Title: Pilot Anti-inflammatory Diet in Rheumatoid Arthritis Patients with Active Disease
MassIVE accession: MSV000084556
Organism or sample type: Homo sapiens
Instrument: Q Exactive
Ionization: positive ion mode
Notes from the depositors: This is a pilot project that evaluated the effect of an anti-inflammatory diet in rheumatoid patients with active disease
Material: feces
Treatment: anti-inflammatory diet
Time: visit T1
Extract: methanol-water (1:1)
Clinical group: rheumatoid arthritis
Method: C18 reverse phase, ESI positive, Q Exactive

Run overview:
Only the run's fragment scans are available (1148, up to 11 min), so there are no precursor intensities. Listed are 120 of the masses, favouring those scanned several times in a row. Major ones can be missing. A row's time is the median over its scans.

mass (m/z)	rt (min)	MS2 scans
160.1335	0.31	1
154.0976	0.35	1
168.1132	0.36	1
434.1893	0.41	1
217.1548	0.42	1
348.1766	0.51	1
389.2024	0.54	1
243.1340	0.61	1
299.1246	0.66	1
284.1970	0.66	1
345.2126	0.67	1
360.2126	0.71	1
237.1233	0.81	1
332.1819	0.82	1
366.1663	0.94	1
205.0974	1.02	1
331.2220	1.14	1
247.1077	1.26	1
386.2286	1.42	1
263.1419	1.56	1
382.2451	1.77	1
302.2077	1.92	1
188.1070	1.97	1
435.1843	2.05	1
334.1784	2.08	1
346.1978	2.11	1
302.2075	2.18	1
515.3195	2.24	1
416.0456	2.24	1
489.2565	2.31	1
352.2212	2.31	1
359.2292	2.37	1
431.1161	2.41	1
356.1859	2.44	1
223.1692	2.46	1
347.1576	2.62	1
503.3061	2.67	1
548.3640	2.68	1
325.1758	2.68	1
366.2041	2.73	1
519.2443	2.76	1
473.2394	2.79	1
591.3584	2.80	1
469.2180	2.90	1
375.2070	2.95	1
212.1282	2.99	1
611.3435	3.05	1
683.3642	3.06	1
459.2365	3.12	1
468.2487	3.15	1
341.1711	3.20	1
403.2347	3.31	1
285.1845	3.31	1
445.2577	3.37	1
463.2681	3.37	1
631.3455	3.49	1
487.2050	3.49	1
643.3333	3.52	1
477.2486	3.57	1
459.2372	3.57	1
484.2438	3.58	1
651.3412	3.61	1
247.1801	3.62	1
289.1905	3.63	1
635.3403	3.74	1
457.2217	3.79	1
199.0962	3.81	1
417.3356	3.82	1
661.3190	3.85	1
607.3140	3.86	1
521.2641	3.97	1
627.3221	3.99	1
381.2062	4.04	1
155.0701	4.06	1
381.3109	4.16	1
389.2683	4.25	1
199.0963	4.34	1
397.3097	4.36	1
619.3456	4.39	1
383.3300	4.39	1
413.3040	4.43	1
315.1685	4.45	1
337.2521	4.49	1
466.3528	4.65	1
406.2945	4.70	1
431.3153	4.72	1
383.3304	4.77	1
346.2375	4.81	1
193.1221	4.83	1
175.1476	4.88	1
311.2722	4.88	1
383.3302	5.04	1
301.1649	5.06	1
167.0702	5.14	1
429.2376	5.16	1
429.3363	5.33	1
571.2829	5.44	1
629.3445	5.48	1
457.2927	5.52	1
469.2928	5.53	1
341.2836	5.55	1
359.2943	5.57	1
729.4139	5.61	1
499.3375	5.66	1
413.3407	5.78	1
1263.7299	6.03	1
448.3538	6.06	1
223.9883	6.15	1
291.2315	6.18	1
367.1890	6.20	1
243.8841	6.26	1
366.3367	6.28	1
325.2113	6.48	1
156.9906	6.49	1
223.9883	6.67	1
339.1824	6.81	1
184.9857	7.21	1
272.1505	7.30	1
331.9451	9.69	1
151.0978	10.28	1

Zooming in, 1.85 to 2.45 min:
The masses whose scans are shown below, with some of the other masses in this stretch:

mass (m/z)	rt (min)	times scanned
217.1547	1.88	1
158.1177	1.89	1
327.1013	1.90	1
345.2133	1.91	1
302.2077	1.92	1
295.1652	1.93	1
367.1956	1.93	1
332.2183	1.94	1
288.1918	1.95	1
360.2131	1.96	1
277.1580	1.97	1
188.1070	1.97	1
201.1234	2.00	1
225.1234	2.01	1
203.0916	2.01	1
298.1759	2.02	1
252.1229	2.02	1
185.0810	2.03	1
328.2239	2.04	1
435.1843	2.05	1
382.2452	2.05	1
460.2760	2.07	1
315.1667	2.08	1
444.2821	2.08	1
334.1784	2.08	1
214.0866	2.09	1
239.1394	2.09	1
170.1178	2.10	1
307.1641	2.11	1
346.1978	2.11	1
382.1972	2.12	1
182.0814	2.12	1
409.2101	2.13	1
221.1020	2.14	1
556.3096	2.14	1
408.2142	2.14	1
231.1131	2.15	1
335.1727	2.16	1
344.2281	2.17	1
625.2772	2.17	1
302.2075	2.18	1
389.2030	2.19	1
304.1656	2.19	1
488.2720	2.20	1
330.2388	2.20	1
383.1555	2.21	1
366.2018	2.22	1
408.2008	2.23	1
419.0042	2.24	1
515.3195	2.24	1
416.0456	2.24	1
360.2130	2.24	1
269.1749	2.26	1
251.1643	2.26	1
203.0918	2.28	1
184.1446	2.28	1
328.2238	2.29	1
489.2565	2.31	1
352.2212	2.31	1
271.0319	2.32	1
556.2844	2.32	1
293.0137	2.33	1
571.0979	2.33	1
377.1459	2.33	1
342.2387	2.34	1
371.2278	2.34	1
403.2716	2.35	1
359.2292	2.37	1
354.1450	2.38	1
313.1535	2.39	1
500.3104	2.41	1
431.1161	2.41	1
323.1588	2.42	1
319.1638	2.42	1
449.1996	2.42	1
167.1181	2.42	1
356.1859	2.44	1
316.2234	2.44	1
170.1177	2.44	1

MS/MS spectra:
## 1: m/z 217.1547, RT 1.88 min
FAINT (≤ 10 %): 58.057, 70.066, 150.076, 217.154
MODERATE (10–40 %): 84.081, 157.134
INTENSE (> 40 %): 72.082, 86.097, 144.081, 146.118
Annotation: Likely formula C10H20N2O3 ([M+H]+, ion C10H21N2O3+). Likely class: Carboxylic acids and derivatives.
Peaks:
- 217.154 = C10H21N2O3+ precursor
- 157.134 = C8H17N2O+ loss of C2H4O2
- 146.118 = C7H16NO2+ loss of C3H5NO
- 86.097 = C5H12N+ loss of C5H9NO3
- 84.081 = C5H10N+ loss of C5H11NO3
- 72.082 = C4H10N+ loss of C6H11NO3
- 70.066 = C4H8N+ loss of C6H13NO3

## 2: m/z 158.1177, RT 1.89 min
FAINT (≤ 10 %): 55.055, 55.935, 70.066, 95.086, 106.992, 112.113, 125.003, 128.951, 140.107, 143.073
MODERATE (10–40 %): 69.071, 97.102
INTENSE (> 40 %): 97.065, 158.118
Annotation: Ion formula C8H16NO2+; adduct and structure open.
Peaks:
- 158.118 = C8H16NO2+ precursor
- 140.107 = C8H14NO+ loss of H2O
- 112.113 = C7H14N+ loss of CH2O2
- 97.102 = C7H13+ loss of CH3NO2
- 97.065 = C6H9O+ loss of C2H7NO
- 95.086 = C7H11+ loss of CH5NO2
- 70.066 = C4H8N+ loss of C4H8O2
- 69.071 = C5H9+ loss of C3H7NO2
- 55.055 = C4H7+ loss of C4H9NO2

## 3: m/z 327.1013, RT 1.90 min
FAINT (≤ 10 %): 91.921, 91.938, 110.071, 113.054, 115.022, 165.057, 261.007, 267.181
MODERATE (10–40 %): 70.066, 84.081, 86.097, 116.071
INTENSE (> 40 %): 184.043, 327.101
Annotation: Low-mass fragments fit 116.071 C5H10NO2+, 110.071 C5H8N3+, 86.097 C5H12N+, 84.081 C5H10N+, 70.066 C4H8N+. Commonly read as 84.081 (lysine or pipecolate immonium), 70.066 (proline immonium), though other structures fit.

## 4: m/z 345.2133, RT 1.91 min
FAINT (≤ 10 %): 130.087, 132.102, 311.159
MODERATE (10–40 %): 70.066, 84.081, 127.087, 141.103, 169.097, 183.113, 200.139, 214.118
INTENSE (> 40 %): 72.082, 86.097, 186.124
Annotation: Likely formula C15H28N4O5 ([M+H]+, ion C15H29N4O5+).
Peaks:
- 200.139 = C9H18N3O2+ loss of C6H11NO3
- 186.124 = C8H16N3O2+ loss of C7H13NO3
- 183.113 = C9H15N2O2+ loss of C6H14N2O3
- 169.097 = C8H13N2O2+ loss of C7H16N2O3
- 141.103 = C7H13N2O+
- 132.102 = C6H14NO2+
- 130.087 = C6H12NO2+
- 127.087 = C6H11N2O+
- 86.097 = C5H12N+
- 84.081 = C5H10N+
- 72.082 = C4H10N+
- 70.066 = C4H8N+
Chance of each structure for C15H28N4O5 [M+H]+:
- Asn-Val-Ile, CCC(C)C(NC(=O)C(NC(=O)C(N)CC(N)=O)C(C)C)C(=O)O: 0.11
- Asn-Val-Leu, CC(C)CC(NC(=O)C(NC(=O)C(N)CC(N)=O)C(C)C)C(=O)O: 0.05
- not listed: 0.84

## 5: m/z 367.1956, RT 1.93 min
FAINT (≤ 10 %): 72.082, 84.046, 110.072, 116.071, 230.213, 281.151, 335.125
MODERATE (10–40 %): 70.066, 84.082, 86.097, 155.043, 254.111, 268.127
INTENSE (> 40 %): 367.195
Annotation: Elutes with scan 4, and the two masses fit one molecule, C15H28N4O5, as [M+H]+ there and [M+Na]+ here. That would make the ion C15H28N4NaO5+.
Peaks:
- 367.195 = C15H28N4NaO5+ precursor
- 281.151 = C14H21N2O4+
- 268.127 = C10H19N3NaO4+ loss of C5H9NO
- 254.111 = C9H17N3NaO4+ loss of C6H11NO
- 230.213 = C13H28NO2+ loss of C2N3NaO3
- 155.043 = C4H8N2NaO3+
- 116.071 = C5H10NO2+
- 110.072 = C5H8N3+
- 86.097 = C5H12N+
- 84.082 = C5H10N+
- 84.046 = C4H6NO+
- 72.082 = C4H10N+
- 70.066 = C4H8N+

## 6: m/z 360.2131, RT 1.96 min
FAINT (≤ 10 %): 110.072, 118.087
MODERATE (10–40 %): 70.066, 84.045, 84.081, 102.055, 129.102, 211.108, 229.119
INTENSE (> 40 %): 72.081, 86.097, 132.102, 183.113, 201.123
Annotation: Tentatively Glu-Val-Ile, CCC(C)C(NC(=O)C(NC(=O)C(N)CCC(=O)O)C(C)C)C(=O)O or a related isomer (C16H29N3O6, [M+H]+).
Peaks:
- 229.119 = C10H17N2O4+ loss of C6H13NO2
- 211.108 = C10H15N2O3+ loss of C6H15NO3
- 201.123 = C9H17N2O3+ loss of C7H13NO3
- 183.113 = C9H15N2O2+ loss of C7H15NO4
- 132.102 = C6H14NO2+
- 129.102 = C6H13N2O+
- 118.087 = C5H12NO2+
- 110.072 = C5H8N3+
- 102.055 = C4H8NO2+
- 86.097 = C5H12N+
- 84.081 = C5H10N+
- 84.045 = C4H6NO+
- 72.081 = C4H10N+
- 70.066 = C4H8N+
Chance of each structure for C16H29N3O6 [M+H]+:
- Glu-Val-Ile, CCC(C)C(NC(=O)C(NC(=O)C(N)CCC(=O)O)C(C)C)C(=O)O: 0.25
- Glu-Val-Leu, CC(C)CC(NC(=O)C(NC(=O)C(N)CCC(=O)O)C(C)C)C(=O)O: 0.13
- not listed: 0.62

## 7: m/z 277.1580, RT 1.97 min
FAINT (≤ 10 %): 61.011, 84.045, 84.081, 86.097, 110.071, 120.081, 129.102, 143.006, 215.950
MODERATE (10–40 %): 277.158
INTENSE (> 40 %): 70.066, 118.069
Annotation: Likely formula C12H24N2O3S ([M+H]+, ion C12H25N2O3S+). Likely class: Carboxylic acids and derivatives.
Peaks:
- 277.158 = C12H25N2O3S+ precursor
- 120.081 = C8H10N+
- 118.069 = C5H12NS+ loss of C7H13NO3
- 86.097 = C5H12N+ loss of C7H13NO3S
- 84.081 = C5H10N+ loss of C7H15NO3S
- 70.066 = C4H8N+
- 61.011 = C2H5S+

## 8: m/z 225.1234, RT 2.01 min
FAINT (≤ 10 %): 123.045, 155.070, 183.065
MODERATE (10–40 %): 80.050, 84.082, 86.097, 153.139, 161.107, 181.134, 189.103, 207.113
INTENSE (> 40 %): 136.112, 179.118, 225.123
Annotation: Ion formula C11H17N2O3+; adduct and structure open.
Peaks:
- 225.123 = C11H17N2O3+ precursor
- 207.113 = C11H15N2O2+ loss of H2O
- 189.103 = C11H13N2O+ loss of 2 H2O
- 181.134 = C10H17N2O+ loss of CO2
- 179.118 = C10H15N2O+ loss of CH2O2
- 161.107 = C10H13N2+ loss of CH2O2 + H2O
- 155.070 = C8H11O3+ loss of C3H6N2
- 153.139 = C9H17N2+ loss of C2O3
- 136.112 = C9H14N+ loss of C2H3NO3
- 123.045 = C7H7O2+ loss of C4H10N2O
- 86.097 = C5H12N+ loss of C6H5NO3
- 84.082 = C5H10N+ loss of C6H7NO3
- 80.050 = C5H6N+ loss of C6H11NO3

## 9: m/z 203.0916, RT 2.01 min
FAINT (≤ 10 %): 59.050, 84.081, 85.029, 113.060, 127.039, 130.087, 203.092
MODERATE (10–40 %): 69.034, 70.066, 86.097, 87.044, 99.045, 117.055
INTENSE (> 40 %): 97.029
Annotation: Low-mass fragments fit 117.055 C5H9O3+, 113.060 C6H9O2+, 99.045 C5H7O2+, 97.029 C5H5O2+, 87.044 C4H7O2+, 85.029 C4H5O2+, 84.081 C5H10N+, 70.066 C4H8N+, 69.034 C4H5O+, 59.050 C3H7O+.

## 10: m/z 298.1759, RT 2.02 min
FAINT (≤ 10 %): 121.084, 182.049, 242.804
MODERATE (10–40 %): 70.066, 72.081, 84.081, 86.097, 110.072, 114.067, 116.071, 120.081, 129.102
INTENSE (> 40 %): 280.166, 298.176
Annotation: Tentative composition C14H24N3O4+.
Peaks:
- 298.176 = C14H24N3O4+ precursor
- 280.166 = C14H22N3O3+ loss of H2O
- 129.102 = C6H13N2O+ loss of C8H11NO3
- 120.081 = C8H10N+ loss of C6H14N2O4
- 116.071 = C5H10NO2+ loss of C9H14N2O2
- 114.067 = C4H8N3O+ loss of C10H16O3
- 110.072 = C5H8N3+ loss of C9H16O4
- 86.097 = C5H12N+
- 84.081 = C5H10N+
- 72.081 = C4H10N+
- 70.066 = C4H8N+

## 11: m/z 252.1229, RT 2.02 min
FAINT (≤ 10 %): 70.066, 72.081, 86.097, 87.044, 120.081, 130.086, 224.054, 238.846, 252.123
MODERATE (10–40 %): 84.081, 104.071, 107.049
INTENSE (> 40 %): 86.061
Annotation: Ion formula C13H18NO4+; adduct and structure open. Likely class: Carboxylic acids and derivatives.
Peaks:
- 252.123 = C13H18NO4+ precursor
- 120.081 = C8H10N+ loss of C5H8O4
- 107.049 = C7H7O+ loss of C6H11NO3
- 104.071 = C4H10NO2+ loss of C9H8O2
- 87.044 = C4H7O2+ loss of C9H11NO2
- 86.097 = C5H12N+ loss of C8H6O4
- 86.061 = C4H8NO+ loss of C9H10O3
- 84.081 = C5H10N+ loss of C8H8O4

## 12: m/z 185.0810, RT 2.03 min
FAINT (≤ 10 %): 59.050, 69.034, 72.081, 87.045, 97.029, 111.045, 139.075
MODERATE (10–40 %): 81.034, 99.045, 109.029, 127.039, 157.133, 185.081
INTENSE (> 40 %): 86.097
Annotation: Low-mass fragments fit 127.039 C6H7O3+, 111.045 C6H7O2+, 109.029 C6H5O2+, 99.045 C5H7O2+, 97.029 C5H5O2+, 87.045 C4H7O2+, 81.034 C5H5O+, 69.034 C4H5O+, 59.050 C3H7O+.

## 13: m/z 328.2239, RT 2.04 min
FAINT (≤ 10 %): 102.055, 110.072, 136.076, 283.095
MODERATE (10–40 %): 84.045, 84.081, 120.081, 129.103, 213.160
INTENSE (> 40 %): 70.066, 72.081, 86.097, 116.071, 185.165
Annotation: Likely formula C16H29N3O4 ([M+H]+, ion C16H30N3O4+). Likely class: Carboxylic acids and derivatives.
Peaks:
- 213.160 = C11H21N2O2+ loss of C5H9NO2
- 185.165 = C10H21N2O+ loss of C6H9NO3
- 136.076 = C8H10NO+ loss of C8H20N2O3
- 129.103 = C6H13N2O+ loss of C10H17NO3
- 120.081 = C8H10N+
- 116.071 = C5H10NO2+
- 110.072 = C5H8N3+
- 102.055 = C4H8NO2+
- 86.097 = C5H12N+
- 84.081 = C5H10N+
- 84.045 = C4H6NO+
- 72.081 = C4H10N+
- 70.066 = C4H8N+
Chance of each structure for C16H29N3O4 [M+H]+:
- Ile-Val-Pro, CCC(C)C(N)C(=O)NC(C(=O)N1CCCC1C(=O)O)C(C)C: 0.10
- Val-Ile-Pro, CCC(C)C(NC(=O)C(N)C(C)C)C(=O)N1CCCC1C(=O)O: 0.08
- Leu-Val-Pro, CC(C)CC(N)C(=O)NC(C(=O)N1CCCC1C(=O)O)C(C)C: 0.06
- Val-Leu-Pro, CC(C)CC(NC(=O)C(N)C(C)C)C(=O)N1CCCC1C(=O)O: 0.04
- not listed: 0.72

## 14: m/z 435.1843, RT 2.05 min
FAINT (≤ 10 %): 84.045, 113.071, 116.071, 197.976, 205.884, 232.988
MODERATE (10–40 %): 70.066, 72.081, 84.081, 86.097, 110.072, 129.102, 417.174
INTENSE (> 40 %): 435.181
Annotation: Candidate ion formulas, none certain: C18H28N4NaO7+ 0.11. Mass differences fit H2O to 417.174. Low-mass fragments fit 116.071 C5H10NO2+, 113.071 C5H9N2O+, 110.072 C5H8N3+, 86.097 C5H12N+, 84.081 C5H10N+, 84.045 C4H6NO+, 72.081 C4H10N+, 70.066 C4H8N+. Commonly read as 110.072 (histidine immonium), 86.097 (leucine or isoleucine immonium), 84.081 (lysine or pipecolate immonium), though other structures fit.

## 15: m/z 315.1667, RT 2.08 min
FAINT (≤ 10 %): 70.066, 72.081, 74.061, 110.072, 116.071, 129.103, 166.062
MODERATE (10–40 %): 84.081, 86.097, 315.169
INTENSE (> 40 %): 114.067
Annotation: Candidate ion formulas, none certain: C13H23N4O5+ 0.09. Low-mass fragments fit 129.103 C6H13N2O+, 114.067 C4H8N3O+, 86.097 C5H12N+, 84.081 C5H10N+, 72.081 C4H10N+, 70.066 C4H8N+.

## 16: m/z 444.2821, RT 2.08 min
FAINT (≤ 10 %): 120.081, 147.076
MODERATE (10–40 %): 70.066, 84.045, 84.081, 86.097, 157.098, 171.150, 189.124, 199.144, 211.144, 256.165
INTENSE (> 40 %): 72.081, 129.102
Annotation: Likely formula C20H37N5O6 ([M+H]+, ion C20H38N5O6+). Likely class: Carboxylic acids and derivatives.
Peaks:
- 256.165 = C12H22N3O3+ loss of C8H16N2O3
- 211.144 = C11H19N2O2+
- 199.144 = C10H19N2O2+
- 189.124 = C8H17N2O3+
- 171.150 = C9H19N2O+
- 157.098 = C7H13N2O2+
- 129.102 = C6H13N2O+
- 120.081 = C8H10N+
- 86.097 = C5H12N+
- 84.081 = C5H10N+
- 84.045 = C4H6NO+
- 72.081 = C4H10N+
- 70.066 = C4H8N+
Chance of each structure for C20H37N5O6 [M+H]+:
- CC(NC(=O)C(NC(=O)C(NC(=O)C(NC(=O)CN)C(C)C)C(C)C)C(C)C)C(=O)O (in silico): 0.12
- CC(NC(=O)C(NC(=O)C(NC(=O)CN)C(C)C)C(C)C)C(=O)NC(C(=O)O)C(C)C (in silico): 0.03
- not listed: 0.85

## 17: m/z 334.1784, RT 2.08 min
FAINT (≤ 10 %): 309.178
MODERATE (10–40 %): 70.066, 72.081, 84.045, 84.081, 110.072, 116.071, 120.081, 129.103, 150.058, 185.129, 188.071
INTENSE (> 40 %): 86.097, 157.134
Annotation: Likely formula C14H27N3O4S ([M+H]+, ion C14H28N3O4S+).
Peaks:
- 185.129 = C9H17N2O2+ loss of C5H11NO2S
- 157.134 = C8H17N2O+ loss of C6H11NO3S
- 150.058 = C5H12NO2S+ loss of C9H16N2O2
- 129.103 = C6H13N2O+
- 120.081 = C8H10N+
- 116.071 = C5H10NO2+
- 110.072 = C5H8N3+
- 86.097 = C5H12N+
- 84.081 = C5H10N+
- 84.045 = C4H6NO+
- 72.081 = C4H10N+
- 70.066 = C4H8N+

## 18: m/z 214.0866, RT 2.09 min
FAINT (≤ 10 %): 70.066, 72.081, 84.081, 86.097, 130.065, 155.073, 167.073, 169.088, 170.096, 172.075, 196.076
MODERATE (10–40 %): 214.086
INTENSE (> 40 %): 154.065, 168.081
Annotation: Ion formula C13H12NO2+; adduct and structure open.
Peaks:
- 214.086 = C13H12NO2+ precursor
- 196.076 = C13H10NO+ loss of H2O
- 172.075 = C11H10NO+ loss of C2H2O
- 170.096 = C12H12N+ loss of CO2
- 168.081 = C12H10N+ loss of CH2O2
- 154.065 = C11H8N+ loss of C2H4O2

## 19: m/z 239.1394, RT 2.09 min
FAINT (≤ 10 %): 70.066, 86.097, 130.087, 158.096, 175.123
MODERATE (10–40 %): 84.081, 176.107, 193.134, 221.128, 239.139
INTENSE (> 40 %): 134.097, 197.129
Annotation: Likely formula C12H18N2O3 ([M+H]+, ion C12H19N2O3+). Likely class: Carboxylic acids and derivatives.
Peaks:
- 239.139 = C12H19N2O3+ precursor
- 221.128 = C12H17N2O2+ loss of H2O
- 197.129 = C10H17N2O2+ loss of C2H2O
- 193.134 = C11H17N2O+ loss of CH2O2
- 176.107 = C11H14NO+ loss of CH5NO2
- 175.123 = C11H15N2+ loss of CH2O2 + H2O
- 158.096 = C11H12N+
- 134.097 = C9H12N+ loss of C3H7NO3
- 130.087 = C6H12NO2+ loss of C6H7NO
- 84.081 = C5H10N+ loss of C7H9NO3
Chance of each structure for C12H18N2O3 [M+H]+:
- CC(=O)NC(CCCCn1cccc1)C(=O)O (in silico): 0.13
- CC(=O)c1cccn1CCCCC(N)C(=O)O (in silico): 0.06
- not listed: 0.81

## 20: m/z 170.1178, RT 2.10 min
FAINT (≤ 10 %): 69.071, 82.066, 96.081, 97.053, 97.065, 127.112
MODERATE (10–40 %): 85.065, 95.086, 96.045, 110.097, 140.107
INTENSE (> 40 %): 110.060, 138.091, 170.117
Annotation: Ion formula C9H16NO2+; adduct and structure open.
Peaks:
- 170.117 = C9H16NO2+ precursor
- 140.107 = C8H14NO+ loss of CH2O
- 138.091 = C8H12NO+ loss of CH4O
- 127.112 = C8H15O+ loss of HNCO
- 110.097 = C7H12N+ loss of C2H4O2
- 110.060 = C6H8NO+ loss of C3H8O
- 97.065 = C6H9O+ loss of C3H7NO
- 96.081 = C6H10N+ loss of C3H6O2
- 96.045 = C5H6NO+ loss of C4H10O
- 95.086 = C7H11+ loss of C2H5NO2
- 85.065 = C5H9O+ loss of C4H7NO
- 82.066 = C5H8N+ loss of C4H8O2
- 69.071 = C5H9+ loss of C4H7NO2

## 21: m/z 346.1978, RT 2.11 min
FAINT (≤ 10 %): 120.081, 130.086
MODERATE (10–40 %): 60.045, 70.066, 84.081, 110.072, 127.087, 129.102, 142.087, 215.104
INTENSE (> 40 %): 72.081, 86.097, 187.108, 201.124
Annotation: Likely formula C15H27N3O6 ([M+H]+, ion C15H28N3O6+). Likely class: Polypeptides.
Peaks:
- 215.104 = C9H15N2O4+ loss of C6H13NO2
- 201.124 = C9H17N2O3+ loss of C6H11NO3
- 187.108 = C8H15N2O3+ loss of C7H13NO3
- 142.087 = C7H12NO2+
- 130.086 = C6H12NO2+
- 129.102 = C6H13N2O+
- 127.087 = C6H11N2O+
- 120.081 = C8H10N+
- 110.072 = C5H8N3+
- 86.097 = C5H12N+
- 84.081 = C5H10N+
- 72.081 = C4H10N+
- 70.066 = C4H8N+
- 60.045 = C2H6NO+
Chance of each structure for C15H27N3O6 [M+H]+:
- Val-Asp-Ile, CCC(C)C(NC(=O)C(CC(=O)O)NC(=O)C(N)C(C)C)C(=O)O: 0.09
- Val-Asp-Leu, CC(C)CC(NC(=O)C(CC(=O)O)NC(=O)C(N)C(C)C)C(=O)O: 0.07
- not listed: 0.84

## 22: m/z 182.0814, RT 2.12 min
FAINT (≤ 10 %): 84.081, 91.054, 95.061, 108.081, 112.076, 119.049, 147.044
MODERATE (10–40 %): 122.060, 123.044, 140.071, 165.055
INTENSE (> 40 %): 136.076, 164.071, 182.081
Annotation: Likely formula C9H11NO3 ([M+H]+, ion C9H12NO3+).
Peaks:
- 182.081 = C9H12NO3+ precursor
- 165.055 = C9H9O3+ loss of NH3
- 164.071 = C9H10NO2+ loss of H2O
- 147.044 = C9H7O2+ loss of H2O + NH3
- 140.071 = C7H10NO2+ loss of C2H2O
- 136.076 = C8H10NO+ loss of CH2O2
- 123.044 = C7H7O2+ loss of C2H5NO
- 122.060 = C7H8NO+ loss of C2H4O2
- 119.049 = C8H7O+ loss of CH5NO2
- 112.076 = C6H10NO+ loss of C3H2O2
- 108.081 = C7H10N+ loss of C2H2O3
- 91.054 = C7H7+ loss of C2H5NO3
- 84.081 = C5H10N+ loss of C4H2O3

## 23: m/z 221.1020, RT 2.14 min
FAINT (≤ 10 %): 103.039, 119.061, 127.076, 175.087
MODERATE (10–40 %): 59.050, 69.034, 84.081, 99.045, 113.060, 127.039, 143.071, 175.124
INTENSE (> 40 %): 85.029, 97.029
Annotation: Mass differences fit C6H10O5 to 59.050. Low-mass fragments fit 143.071 C7H11O3+, 127.076 C7H11O2+, 113.060 C6H9O2+, 103.039 C4H7O3+, 99.045 C5H7O2+, 85.029 C4H5O2+, 84.081 C5H10N+.

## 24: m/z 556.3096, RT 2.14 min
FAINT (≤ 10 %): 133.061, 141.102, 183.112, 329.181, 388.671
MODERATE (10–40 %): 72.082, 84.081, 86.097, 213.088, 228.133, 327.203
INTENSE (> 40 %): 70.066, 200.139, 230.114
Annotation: Likely formula C24H41N7O8 ([M+H]+, ion C24H42N7O8+).
Peaks:
- 230.114 = C9H16N3O4+
- 228.133 = C8H16N6O2+•
- 213.088 = C9H13N2O4+
- 200.139 = C9H18N3O2+
- 141.102 = C7H13N2O+
- 133.061 = C4H9N2O3+
- 86.097 = C5H12N+
- 84.081 = C5H10N+
- 72.082 = C4H10N+
- 70.066 = C4H8N+
Chance of each structure for C24H41N7O8 [M+H]+:
- CCC(C)C(NC(=O)C(N)CC(N)=O)C(=O)NC(C(=O)N1CCCC1C(=O)NC(CC(N)=O)C(=O)O)C(C)C (in silico): 0.12
- CC(C)CC(NC(=O)C(N)CC(N)=O)C(=O)NC(C(=O)N1CCCC1C(=O)NC(CC(N)=O)C(=O)O)C(C)C (in silico): 0.03
- not listed: 0.85

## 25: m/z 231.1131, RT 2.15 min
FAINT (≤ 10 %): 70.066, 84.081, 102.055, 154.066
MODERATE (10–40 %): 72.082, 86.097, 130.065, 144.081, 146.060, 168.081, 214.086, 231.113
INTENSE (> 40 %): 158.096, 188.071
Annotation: [M+H]+ of Tetrahydroharman-3-carboxylic acid (C13H14N2O2); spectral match. C1(C(=O)O)Cc2c([nH]c3ccccc23)C(C)N1. Belongs to Alkaloids and derivatives > Harmala alkaloids.
Peaks:
- 231.113 = C13H15N2O2+ precursor
- 214.086 = C13H12NO2+ loss of NH3
- 188.071 = C11H10NO2+ loss of C2H5N
- 168.081 = C12H10N+ loss of CH5NO2
- 158.096 = C11H12N+ loss of C2H3NO2
- 154.066 = C11H8N+ loss of C2H7NO2
- 146.060 = C9H8NO+ loss of C4H7NO
- 144.081 = C10H10N+ loss of C3H5NO2
- 130.065 = C9H8N+ indolylmethyl (quinolinium)
- 102.055 = C4H8NO2+ loss of C9H7N

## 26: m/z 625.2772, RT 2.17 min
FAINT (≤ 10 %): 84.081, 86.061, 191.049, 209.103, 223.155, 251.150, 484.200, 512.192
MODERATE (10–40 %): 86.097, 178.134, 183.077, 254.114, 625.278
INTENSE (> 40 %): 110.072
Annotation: Low-mass fragments fit 110.072 C5H8N3+, 86.097 C5H12N+, 86.061 C4H8NO+, 84.081 C5H10N+. Commonly read as 110.072 (histidine immonium), though other structures fit.

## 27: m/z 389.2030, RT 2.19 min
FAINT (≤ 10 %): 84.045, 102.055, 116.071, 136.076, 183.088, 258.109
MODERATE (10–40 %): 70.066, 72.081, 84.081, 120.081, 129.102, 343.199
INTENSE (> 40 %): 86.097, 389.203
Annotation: Candidate ion formulas, none certain: C16H29N4O7+ 0.56. If right, neutral C16H28N4O7, [M+H]+. If C16H29N4O7+: peaks explained: 343.199 C15H27N4O5+, 258.109 C10H16N3O5+, 183.088 C7H11N4O2+, 136.076 C8H10NO+, 129.102 C6H13N2O+, 120.081 C8H10N+, 116.071 C5H10NO2+, 102.055 C4H8NO2+, 86.097 C5H12N+, 84.081 C5H10N+, 84.045 C4H6NO+, 72.081 C4H10N+, 70.066 C4H8N+. Mass differences fit CH2O2 to 343.199.

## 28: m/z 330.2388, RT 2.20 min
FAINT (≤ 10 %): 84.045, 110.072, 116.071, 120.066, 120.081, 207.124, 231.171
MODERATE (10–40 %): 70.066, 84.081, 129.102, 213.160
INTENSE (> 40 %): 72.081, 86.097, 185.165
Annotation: Likely formula C16H31N3O4 ([M+H]+, ion C16H32N3O4+).
Peaks:
- 231.171 = C11H23N2O3+ loss of C5H9NO
- 213.160 = C11H21N2O2+ loss of C5H11NO2
- 185.165 = C10H21N2O+ loss of C6H11NO3
- 129.102 = C6H13N2O+
- 120.081 = C8H10N+
- 116.071 = C5H10NO2+
- 110.072 = C5H8N3+
- 86.097 = C5H12N+
- 84.081 = C5H10N+
- 84.045 = C4H6NO+
- 72.081 = C4H10N+
- 70.066 = C4H8N+
Chance of each structure for C16H31N3O4 [M+H]+:
- Leu-Val-Val, CC(C)CC(N)C(=O)NC(C(=O)NC(C(=O)O)C(C)C)C(C)C: 0.11
- Ile-Val-Val, CCC(C)C(N)C(=O)NC(C(=O)NC(C(=O)O)C(C)C)C(C)C: 0.05
- Val-Ile-Val, CCC(C)C(NC(=O)C(N)C(C)C)C(=O)NC(C(=O)O)C(C)C: 0.05
- Val-Leu-Val, CC(C)CC(NC(=O)C(N)C(C)C)C(=O)NC(C(=O)O)C(C)C: 0.03
- not listed: 0.76

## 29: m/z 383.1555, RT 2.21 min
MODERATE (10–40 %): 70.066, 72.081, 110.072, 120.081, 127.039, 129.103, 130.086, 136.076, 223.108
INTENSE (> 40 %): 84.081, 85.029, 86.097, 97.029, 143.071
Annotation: Candidate ion formulas, none certain: C16H23N4O7+ 0.26. Low-mass fragments fit 143.071 C7H11O3+, 130.086 C6H12NO2+, 129.103 C6H13N2O+, 127.039 C6H7O3+, 120.081 C8H10N+, 110.072 C5H8N3+, 97.029 C5H5O2+, 86.097 C5H12N+, 85.029 C4H5O2+, 84.081 C5H10N+, 72.081 C4H10N+, 70.066 C4H8N+. Commonly read as 120.081 (phenylalanine immonium), 110.072 (histidine immonium), 86.097 (leucine or isoleucine immonium), though other structures fit.

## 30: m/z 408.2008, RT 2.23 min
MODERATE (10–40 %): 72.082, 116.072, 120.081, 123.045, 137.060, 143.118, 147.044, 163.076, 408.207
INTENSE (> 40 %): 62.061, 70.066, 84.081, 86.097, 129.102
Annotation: Likely formula C21H29NO7 ([M+H]+, ion C21H30NO7+).
Peaks:
- 408.207 = C21H30NO7+ precursor
- 163.076 = C10H11O2+
- 147.044 = C9H7O2+
- 137.060 = C8H9O2+
- 123.045 = C7H7O2+
- 120.081 = C8H10N+
- 116.072 = C5H10NO2+
- 86.097 = C5H12N+
- 84.081 = C5H10N+
- 72.082 = C4H10N+
- 70.066 = C4H8N+
- 62.061 = C2H8NO+

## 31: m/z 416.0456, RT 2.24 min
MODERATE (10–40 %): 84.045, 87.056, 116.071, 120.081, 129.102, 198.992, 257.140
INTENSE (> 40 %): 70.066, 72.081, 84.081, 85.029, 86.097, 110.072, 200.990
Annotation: Low-mass fragments fit 129.102 C6H13N2O+, 120.081 C8H10N+, 116.071 C5H10NO2+, 110.072 C5H8N3+, 87.056 C3H7N2O+, 86.097 C5H12N+, 85.029 C4H5O2+, 84.081 C5H10N+, 72.081 C4H10N+, 70.066 C4H8N+. Commonly read as 120.081 (phenylalanine immonium), 110.072 (histidine immonium), 86.097 (leucine or isoleucine immonium), though other structures fit.

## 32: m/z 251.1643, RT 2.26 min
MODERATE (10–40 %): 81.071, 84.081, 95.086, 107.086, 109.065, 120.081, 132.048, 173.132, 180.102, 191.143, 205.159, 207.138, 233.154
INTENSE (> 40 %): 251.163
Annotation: Mass differences fit H2O to 233.154, CH2O2 to 205.159, C2H4O2 to 191.143. Low-mass fragments fit 173.132 C13H17+, 109.065 C7H9O+, 107.086 C8H11+, 95.086 C7H11+, 84.081 C5H10N+, 81.071 C6H9+. Commonly read as 84.081 (lysine or pipecolate immonium), though other structures fit.

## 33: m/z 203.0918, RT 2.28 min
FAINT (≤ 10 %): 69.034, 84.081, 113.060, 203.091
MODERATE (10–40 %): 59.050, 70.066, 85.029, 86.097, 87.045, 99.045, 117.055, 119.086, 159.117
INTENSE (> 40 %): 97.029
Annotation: Low-mass fragments fit 117.055 C5H9O3+, 113.060 C6H9O2+, 99.045 C5H7O2+, 97.029 C5H5O2+, 87.045 C4H7O2+, 85.029 C4H5O2+, 84.081 C5H10N+, 70.066 C4H8N+, 69.034 C4H5O+, 59.050 C3H7O+. Commonly read as 70.066 (proline immonium), though other structures fit.

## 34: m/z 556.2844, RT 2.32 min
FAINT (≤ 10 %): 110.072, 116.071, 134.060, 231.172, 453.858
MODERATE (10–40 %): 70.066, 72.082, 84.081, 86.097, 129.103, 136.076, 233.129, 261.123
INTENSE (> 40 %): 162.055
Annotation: Low-mass fragments fit 136.076 C8H10NO+, 129.103 C6H13N2O+, 116.071 C5H10NO2+, 110.072 C5H8N3+, 86.097 C5H12N+, 84.081 C5H10N+, 72.082 C4H10N+, 70.066 C4H8N+. Commonly read as 136.076 (tyrosine immonium), 86.097 (leucine or isoleucine immonium), 84.081 (lysine or pipecolate immonium), though other structures fit.

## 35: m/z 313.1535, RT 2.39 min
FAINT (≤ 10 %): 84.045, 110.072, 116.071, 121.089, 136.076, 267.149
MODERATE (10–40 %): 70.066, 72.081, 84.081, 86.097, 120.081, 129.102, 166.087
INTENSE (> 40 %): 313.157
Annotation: Candidate ion formulas, none certain: C18H21N2O3+ 0.69. If right, neutral C18H20N2O3, [M+H]+. If C18H21N2O3+: peaks explained: 267.149 C17H19N2O+, 166.087 C9H12NO2+, 136.076 C8H10NO+, 129.102 C6H13N2O+, 120.081 C8H10N+, 116.071 C5H10NO2+, 86.097 C5H12N+, 84.081 C5H10N+, 84.045 C4H6NO+, 72.081 C4H10N+, 70.066 C4H8N+. Mass differences fit CH2O2 to 267.149.

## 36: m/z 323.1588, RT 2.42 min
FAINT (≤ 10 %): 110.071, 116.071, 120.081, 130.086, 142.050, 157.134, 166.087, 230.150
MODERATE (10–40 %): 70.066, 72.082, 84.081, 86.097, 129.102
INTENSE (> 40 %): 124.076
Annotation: Tentative composition C16H23N2O5+.
Peaks:
- 166.087 = C9H12NO2+ loss of C7H11NO3
- 157.134 = C8H17N2O+ loss of C8H6O4
- 142.050 = C6H8NO3+ loss of C10H15NO2
- 130.086 = C6H12NO2+ loss of C10H11NO3
- 129.102 = C6H13N2O+ loss of C10H10O4
- 124.076 = C7H10NO+ loss of C9H13NO4
- 120.081 = C8H10N+
- 116.071 = C5H10NO2+
- 86.097 = C5H12N+
- 84.081 = C5H10N+
- 72.082 = C4H10N+
- 70.066 = C4H8N+

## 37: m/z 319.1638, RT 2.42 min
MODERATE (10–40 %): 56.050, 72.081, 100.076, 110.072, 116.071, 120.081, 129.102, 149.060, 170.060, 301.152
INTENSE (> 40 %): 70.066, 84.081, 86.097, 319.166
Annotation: Tentative composition C17H23N2O4+. This scan alone may not settle the call.
Peaks:
- 319.166 = C17H23N2O4+ precursor
- 170.060 = C11H8NO+ loss of C6H15NO3
- 149.060 = C9H9O2+ loss of C8H14N2O2
- 129.102 = C6H13N2O+ loss of C11H10O3
- 120.081 = C8H10N+ loss of C9H13NO4
- 116.071 = C5H10NO2+
- 100.076 = C5H10NO+
- 86.097 = C5H12N+
- 84.081 = C5H10N+
- 72.081 = C4H10N+
- 70.066 = C4H8N+
- 56.050 = C3H6N+

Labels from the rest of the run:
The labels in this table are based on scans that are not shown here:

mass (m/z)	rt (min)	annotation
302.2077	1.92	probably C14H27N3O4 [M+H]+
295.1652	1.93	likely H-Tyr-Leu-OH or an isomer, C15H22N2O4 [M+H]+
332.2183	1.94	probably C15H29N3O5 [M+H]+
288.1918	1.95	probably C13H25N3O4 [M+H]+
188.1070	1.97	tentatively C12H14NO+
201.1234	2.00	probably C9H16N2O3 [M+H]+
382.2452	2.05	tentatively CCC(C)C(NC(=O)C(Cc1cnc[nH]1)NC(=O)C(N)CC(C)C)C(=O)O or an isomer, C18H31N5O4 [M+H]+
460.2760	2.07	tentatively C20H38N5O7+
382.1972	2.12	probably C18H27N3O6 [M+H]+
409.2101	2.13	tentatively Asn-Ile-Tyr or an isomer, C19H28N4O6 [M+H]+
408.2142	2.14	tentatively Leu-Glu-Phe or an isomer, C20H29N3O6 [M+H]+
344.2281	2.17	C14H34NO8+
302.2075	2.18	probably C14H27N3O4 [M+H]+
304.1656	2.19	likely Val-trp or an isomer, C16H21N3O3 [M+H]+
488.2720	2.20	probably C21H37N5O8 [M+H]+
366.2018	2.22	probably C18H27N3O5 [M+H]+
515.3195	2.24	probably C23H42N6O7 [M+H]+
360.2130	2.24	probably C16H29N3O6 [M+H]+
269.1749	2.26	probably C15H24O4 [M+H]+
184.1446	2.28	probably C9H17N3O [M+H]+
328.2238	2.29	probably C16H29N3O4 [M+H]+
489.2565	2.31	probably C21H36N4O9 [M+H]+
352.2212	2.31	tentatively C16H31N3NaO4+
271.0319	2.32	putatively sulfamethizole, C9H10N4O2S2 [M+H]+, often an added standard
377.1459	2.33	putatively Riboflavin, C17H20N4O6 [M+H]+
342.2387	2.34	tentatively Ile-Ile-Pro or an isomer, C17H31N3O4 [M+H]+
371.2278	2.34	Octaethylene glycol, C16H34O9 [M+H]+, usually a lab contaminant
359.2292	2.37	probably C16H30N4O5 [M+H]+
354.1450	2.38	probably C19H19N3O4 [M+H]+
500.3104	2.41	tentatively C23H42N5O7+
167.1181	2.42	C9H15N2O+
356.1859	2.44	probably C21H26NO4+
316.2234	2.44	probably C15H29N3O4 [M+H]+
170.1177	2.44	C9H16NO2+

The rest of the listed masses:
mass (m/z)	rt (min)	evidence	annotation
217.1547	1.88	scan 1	probably C10H20N2O3 [M+H]+
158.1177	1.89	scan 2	C8H16NO2+
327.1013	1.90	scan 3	no label
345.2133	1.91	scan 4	probably C15H28N4O5 [M+H]+
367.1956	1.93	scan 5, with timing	probably [M+Na]+ of the molecule that gives 345.2133 (C15H28N4O5)
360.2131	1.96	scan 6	tentatively Glu-Val-Ile or an isomer, C16H29N3O6 [M+H]+
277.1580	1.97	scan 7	probably C12H24N2O3S [M+H]+
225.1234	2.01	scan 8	C11H17N2O3+
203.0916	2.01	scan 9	no label
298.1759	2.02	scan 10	tentatively C14H24N3O4+
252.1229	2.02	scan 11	C13H18NO4+
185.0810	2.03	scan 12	no label
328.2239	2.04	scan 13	probably C16H29N3O4 [M+H]+
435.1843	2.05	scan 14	no label
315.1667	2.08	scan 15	no label
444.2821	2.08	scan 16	probably C20H37N5O6 [M+H]+
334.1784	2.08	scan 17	probably C14H27N3O4S [M+H]+
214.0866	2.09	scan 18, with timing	probably [M+H-NH3]+ of the molecule that gives 231.1131 (putatively Tetrahydroharman-3-carboxylic acid)
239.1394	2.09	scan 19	probably C12H18N2O3 [M+H]+
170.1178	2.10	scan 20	C9H16NO2+
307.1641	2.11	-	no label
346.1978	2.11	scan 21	probably C15H27N3O6 [M+H]+
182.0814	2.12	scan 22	probably C9H11NO3 [M+H]+
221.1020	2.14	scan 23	no label
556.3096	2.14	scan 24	probably C24H41N7O8 [M+H]+
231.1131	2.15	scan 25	putatively Tetrahydroharman-3-carboxylic acid, C13H14N2O2 [M+H]+
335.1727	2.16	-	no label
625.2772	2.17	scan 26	no label
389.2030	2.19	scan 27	no label
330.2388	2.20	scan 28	probably C16H31N3O4 [M+H]+
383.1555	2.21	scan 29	no label
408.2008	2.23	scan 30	probably C21H29NO7 [M+H]+
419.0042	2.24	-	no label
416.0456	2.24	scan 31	no label
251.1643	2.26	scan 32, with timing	probably [M+H-H2O]+ of the molecule that gives 269.1749 (C15H24O4)
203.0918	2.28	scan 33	no label
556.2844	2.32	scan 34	no label
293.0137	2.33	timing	probably [M+Na]+ of the molecule that gives 271.0319 (putatively sulfamethizole), often an added standard
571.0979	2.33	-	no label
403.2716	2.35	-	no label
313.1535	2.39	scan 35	no label
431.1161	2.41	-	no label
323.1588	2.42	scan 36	tentatively C16H23N2O5+
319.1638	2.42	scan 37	tentatively C17H23N2O4+
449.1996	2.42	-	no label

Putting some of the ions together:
- At 1.91 min, 2 masses probably come from one molecule, C15H28N4O5: 345.2133 [M+H]+ and 367.1956 [M+Na]+.
- At 2.15 min, 2 masses probably come from one molecule, putatively Tetrahydroharman-3-carboxylic acid (C13H14N2O2): 231.1131 [M+H]+ and 214.0866 [M+H-NH3]+.
- At 2.26 min, 2 masses probably come from one molecule, C15H24O4: 269.1749 [M+H]+ and 251.1643 [M+H-H2O]+.
- At 2.32 min, 2 masses probably come from one molecule, putatively sulfamethizole (C9H10N4O2S2), often an added standard: 271.0319 [M+H]+ and 293.0137 [M+Na]+.